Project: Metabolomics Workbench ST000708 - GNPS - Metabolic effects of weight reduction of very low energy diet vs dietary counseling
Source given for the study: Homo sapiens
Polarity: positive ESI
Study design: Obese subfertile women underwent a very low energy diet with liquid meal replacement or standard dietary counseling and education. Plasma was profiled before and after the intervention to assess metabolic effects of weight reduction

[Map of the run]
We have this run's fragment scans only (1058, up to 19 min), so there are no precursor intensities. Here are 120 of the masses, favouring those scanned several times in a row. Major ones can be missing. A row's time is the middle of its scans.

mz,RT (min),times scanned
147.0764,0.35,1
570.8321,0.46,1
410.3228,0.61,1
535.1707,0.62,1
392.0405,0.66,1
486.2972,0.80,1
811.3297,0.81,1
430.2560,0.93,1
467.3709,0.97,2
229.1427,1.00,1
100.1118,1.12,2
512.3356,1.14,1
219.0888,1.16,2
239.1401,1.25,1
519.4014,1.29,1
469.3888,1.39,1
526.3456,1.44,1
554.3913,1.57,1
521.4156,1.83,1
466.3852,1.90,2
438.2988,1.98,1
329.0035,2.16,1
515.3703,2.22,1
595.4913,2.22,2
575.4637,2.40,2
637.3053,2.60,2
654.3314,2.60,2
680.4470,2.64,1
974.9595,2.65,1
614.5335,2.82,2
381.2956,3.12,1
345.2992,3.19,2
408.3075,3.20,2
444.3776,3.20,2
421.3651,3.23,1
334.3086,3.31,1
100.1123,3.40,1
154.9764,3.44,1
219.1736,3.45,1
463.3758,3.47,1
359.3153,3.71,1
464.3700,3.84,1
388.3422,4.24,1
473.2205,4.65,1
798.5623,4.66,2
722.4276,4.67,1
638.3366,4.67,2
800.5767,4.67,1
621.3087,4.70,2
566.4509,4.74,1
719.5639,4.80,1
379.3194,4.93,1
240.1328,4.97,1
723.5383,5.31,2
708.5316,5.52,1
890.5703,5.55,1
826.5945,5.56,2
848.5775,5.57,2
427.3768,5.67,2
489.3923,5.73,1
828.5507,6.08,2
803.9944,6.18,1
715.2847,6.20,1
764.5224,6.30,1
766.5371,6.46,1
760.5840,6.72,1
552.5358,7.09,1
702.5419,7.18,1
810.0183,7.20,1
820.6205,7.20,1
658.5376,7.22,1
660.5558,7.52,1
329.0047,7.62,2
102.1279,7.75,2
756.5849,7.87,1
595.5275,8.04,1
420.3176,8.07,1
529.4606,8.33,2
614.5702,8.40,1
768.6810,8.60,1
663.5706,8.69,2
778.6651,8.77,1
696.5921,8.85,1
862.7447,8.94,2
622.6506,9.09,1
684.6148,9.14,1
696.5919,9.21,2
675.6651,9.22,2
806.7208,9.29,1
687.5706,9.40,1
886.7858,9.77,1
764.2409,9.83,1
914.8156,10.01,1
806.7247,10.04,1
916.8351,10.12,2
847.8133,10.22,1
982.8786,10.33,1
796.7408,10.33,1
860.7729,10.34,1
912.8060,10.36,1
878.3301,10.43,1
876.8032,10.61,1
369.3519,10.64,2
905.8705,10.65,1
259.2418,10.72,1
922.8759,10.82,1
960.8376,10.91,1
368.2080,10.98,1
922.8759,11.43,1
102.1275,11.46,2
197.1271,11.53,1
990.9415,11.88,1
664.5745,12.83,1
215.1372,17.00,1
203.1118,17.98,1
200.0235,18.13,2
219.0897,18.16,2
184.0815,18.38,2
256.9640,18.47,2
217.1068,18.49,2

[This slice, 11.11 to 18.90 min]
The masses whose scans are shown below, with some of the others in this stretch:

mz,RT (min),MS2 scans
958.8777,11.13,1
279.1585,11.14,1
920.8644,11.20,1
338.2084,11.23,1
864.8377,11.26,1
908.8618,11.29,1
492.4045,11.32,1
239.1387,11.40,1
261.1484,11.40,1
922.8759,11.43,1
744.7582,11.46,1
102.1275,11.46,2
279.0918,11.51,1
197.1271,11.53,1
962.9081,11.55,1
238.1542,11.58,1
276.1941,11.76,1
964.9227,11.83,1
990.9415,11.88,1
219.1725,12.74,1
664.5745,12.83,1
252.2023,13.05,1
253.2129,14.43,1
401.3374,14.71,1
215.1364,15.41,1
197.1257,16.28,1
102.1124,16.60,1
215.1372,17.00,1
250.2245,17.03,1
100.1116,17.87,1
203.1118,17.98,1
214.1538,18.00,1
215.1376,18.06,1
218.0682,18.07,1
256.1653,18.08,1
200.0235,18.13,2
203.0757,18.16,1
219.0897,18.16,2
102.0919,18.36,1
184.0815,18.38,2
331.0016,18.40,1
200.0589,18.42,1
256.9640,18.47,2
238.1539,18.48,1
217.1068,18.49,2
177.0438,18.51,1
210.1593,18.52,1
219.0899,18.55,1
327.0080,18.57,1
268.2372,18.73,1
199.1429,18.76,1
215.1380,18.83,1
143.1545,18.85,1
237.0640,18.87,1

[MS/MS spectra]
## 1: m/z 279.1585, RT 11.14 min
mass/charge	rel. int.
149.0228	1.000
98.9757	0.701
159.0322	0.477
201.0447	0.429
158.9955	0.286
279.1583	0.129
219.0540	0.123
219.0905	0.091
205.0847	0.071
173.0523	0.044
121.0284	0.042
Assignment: Reads as calcium adduct ion (CaC10H27N2O4+). Confidence 0.73.

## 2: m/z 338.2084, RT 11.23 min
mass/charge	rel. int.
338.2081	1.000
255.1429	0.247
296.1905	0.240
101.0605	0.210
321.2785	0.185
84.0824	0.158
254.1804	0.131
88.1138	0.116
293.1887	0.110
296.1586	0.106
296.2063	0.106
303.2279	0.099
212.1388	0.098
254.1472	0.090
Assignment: Fragments with one fitting formula: 101.0605 C5H9O2+. Formula: undetermined. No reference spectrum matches.

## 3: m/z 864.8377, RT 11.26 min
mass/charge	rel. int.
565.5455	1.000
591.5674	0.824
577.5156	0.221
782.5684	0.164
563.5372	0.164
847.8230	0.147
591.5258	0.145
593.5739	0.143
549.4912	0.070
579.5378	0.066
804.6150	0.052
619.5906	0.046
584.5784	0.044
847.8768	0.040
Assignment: The ion is C55H110NO5+. Confidence 0.97. Likely class: Glycerolipids. This scan alone may not settle the call.
Peak assignments: 591.5674: C39H75O3+; 579.5378: C37H71O4+; 563.5372: C37H71O3+

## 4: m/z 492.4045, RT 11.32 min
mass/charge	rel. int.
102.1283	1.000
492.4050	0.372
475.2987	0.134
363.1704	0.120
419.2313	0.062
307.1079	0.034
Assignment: Fragments with one fitting formula: 102.1283 C6H16N+. Tentative formulas, best first: C30H54NO4+, score 0.25. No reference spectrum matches.

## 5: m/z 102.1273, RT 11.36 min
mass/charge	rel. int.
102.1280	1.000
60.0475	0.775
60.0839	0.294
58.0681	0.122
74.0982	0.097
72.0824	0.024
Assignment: Ion formula probably C6H16N+. Much of the strong signal is not assigned to this ion.

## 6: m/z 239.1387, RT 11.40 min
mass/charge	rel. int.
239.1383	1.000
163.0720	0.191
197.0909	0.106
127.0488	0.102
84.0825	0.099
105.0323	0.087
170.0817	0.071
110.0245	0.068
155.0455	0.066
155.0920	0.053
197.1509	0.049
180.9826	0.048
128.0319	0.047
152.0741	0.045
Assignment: Ion formula probably C12H19N2O3+. This spectrum alone may not be enough to confirm it.

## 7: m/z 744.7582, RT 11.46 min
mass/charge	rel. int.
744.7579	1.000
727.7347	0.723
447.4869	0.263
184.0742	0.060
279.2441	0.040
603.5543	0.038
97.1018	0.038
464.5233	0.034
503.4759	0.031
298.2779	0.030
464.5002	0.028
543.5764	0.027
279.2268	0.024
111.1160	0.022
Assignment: Neutral losses: NH3 to 727.7347. Fragments with one fitting formula: 97.1018 C7H13+. Formula: undetermined. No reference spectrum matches.

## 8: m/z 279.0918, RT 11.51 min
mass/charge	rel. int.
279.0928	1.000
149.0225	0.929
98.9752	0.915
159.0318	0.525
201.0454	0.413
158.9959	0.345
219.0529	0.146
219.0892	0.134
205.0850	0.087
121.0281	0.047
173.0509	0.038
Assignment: Likely metal adduct ion. Confidence 0.56.

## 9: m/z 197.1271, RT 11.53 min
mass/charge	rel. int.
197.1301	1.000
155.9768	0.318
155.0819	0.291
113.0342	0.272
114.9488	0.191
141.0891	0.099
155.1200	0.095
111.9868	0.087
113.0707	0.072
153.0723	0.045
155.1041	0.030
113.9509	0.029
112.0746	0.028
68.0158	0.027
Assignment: Fragments with one fitting formula: 113.0707 C5H9N2O+. Formula: undetermined. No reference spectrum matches.

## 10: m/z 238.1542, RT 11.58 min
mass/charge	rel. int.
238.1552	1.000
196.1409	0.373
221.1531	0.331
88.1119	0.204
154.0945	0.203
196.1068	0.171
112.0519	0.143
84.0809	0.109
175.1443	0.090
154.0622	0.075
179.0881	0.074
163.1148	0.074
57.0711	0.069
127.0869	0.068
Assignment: Neutral losses: C3H6 to 196.1068. Fragments with one fitting formula: 88.1119 C5H14N+, 84.0809 C5H10N+, 57.0711 C4H9+. Formula: undetermined. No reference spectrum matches.

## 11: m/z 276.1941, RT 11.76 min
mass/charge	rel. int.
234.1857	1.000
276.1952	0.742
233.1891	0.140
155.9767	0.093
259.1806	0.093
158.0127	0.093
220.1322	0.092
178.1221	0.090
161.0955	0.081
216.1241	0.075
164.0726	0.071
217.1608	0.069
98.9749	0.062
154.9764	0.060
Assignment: Ion formula probably C17H26NO2+. Confidence 0.56.
Peak assignments: 276.1952: precursor; 234.1857: C15H24NO+ (loss of C2H2O); 233.1891: C16H25O+ (loss of HNCO); 220.1322: C13H18NO2+ (loss of C4H8); 178.1221: C11H16NO+ (loss of C6H10O); 161.0955: C11H13O+ (loss of C6H13NO)

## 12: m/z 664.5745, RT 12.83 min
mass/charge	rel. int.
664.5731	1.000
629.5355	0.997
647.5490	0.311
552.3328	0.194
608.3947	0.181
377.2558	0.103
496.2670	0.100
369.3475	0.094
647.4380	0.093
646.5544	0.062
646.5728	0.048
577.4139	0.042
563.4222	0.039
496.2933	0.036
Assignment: Neutral losses: NH3 to 647.5490, H2O + NH3 to 629.5355. Tentative formulas, best first: C43H74N3O2+, score 0.33. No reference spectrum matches.

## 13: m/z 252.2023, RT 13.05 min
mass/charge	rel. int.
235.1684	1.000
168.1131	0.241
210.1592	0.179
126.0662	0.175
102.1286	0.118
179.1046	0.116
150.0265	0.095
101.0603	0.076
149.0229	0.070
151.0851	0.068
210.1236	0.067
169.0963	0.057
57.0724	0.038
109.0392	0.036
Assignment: Formula: undetermined. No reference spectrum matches.

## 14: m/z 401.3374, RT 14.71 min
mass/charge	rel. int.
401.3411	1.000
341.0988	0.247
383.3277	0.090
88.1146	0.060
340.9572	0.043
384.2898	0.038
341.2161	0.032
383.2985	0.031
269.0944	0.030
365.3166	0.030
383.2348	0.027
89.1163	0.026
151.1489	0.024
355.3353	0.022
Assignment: Neutral losses: H2O to 383.3277, 2 H2O to 365.3166. Fragments with one fitting formula: 151.1489 C11H19+. Formula: undetermined. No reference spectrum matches.

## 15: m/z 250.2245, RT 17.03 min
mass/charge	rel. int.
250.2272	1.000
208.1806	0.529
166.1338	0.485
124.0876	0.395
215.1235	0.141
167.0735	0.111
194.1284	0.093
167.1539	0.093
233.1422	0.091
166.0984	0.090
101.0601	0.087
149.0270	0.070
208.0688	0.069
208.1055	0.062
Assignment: Formula: undetermined. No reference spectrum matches.

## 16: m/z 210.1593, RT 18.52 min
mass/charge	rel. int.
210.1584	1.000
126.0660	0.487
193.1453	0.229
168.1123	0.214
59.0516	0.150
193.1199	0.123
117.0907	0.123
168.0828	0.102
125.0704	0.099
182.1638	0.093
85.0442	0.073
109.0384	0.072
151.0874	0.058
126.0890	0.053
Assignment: Ion formula probably C11H20N3O+. This spectrum alone may not be enough to confirm it. Confidence 0.64.
Peak assignments: 210.1584: precursor; 182.1638: C10H20N3+ (loss of CO); 168.1123: C8H14N3O+ (loss of C3H6); 151.0874: C8H11N2O+ (loss of C3H9N); 126.0660: C5H8N3O+ (loss of C6H12); 125.0704: C6H9N2O+ (loss of C5H11N); 109.0384: C5H5N2O+ (loss of C6H15N)

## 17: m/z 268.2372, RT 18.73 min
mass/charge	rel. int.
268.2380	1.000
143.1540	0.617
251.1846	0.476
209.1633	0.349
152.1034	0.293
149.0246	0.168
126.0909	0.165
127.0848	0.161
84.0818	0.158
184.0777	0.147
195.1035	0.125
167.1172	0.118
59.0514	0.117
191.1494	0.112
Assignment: Neutral losses: C3H9N to 209.1633. Fragments with one fitting formula: 143.1540 C8H19N2+, 84.0818 C5H10N+. Formula: undetermined. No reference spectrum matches.

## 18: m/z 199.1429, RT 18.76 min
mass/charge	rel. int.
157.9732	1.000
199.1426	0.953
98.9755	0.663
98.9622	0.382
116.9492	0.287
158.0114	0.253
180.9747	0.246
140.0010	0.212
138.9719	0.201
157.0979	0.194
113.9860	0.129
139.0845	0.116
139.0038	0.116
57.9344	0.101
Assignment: Formula: undetermined. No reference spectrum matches.

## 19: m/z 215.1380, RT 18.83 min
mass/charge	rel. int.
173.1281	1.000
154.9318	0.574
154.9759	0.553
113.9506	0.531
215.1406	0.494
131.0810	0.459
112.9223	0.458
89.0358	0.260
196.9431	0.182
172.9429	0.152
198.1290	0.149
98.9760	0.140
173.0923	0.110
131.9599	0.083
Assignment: Ion formula probably C10H19N2O3+.

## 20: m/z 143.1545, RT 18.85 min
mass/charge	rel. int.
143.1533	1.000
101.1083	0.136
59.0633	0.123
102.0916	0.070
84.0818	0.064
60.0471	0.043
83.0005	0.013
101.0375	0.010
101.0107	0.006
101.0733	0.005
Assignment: Likely formula C8H18N2 ([M+H]+, ion C8H19N2+).

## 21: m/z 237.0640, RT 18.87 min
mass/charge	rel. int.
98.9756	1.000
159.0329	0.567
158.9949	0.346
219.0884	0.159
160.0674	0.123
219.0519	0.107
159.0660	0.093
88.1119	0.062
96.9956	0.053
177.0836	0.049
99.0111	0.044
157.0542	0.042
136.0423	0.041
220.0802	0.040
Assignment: Likely metal adduct ion. Confidence 0.56.

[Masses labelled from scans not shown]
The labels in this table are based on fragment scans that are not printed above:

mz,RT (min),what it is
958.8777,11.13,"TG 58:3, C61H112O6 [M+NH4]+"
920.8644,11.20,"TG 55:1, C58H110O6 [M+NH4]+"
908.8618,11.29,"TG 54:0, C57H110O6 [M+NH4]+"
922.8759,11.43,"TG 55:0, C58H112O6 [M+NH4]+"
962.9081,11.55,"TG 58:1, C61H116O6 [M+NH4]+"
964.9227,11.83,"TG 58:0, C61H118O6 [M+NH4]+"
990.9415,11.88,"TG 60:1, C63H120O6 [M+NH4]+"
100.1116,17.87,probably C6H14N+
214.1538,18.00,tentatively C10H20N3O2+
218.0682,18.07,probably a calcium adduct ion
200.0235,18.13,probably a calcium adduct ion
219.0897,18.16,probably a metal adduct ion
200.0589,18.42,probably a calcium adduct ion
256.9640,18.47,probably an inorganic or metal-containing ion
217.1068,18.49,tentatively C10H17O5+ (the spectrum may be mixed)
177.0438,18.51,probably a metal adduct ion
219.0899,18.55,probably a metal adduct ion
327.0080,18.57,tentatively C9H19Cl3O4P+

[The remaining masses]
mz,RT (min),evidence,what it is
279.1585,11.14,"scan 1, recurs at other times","probably a calcium adduct ion (perhaps background, or a peak's tail)"
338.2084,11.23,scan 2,unknown
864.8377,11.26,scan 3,probably C55H110NO5+
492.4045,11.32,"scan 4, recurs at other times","unknown (perhaps background, or a peak's tail)"
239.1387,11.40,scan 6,tentatively C12H19N2O3+
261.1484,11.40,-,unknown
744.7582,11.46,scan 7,unknown
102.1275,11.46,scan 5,tentatively C6H16N+ (the spectrum may be mixed)
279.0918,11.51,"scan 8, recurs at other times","probably a metal adduct ion (perhaps background, or a peak's tail)"
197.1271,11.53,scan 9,unknown
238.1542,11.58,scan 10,unknown
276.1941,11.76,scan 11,tentatively C17H26NO2+
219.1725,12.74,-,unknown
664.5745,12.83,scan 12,unknown
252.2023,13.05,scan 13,unknown
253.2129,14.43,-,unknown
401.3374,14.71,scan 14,unknown
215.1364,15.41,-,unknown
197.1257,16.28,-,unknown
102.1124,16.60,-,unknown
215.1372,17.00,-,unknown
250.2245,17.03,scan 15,unknown
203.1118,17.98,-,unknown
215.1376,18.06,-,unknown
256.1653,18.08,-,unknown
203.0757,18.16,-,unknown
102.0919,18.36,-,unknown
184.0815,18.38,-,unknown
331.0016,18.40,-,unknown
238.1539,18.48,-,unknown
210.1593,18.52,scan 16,tentatively C11H20N3O+
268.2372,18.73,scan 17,unknown
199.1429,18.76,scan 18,unknown
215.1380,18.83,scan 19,tentatively C10H19N2O3+
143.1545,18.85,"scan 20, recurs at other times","probably C8H18N2 [M+H]+ (perhaps background, or a peak's tail)"
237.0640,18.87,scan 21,probably a metal adduct ion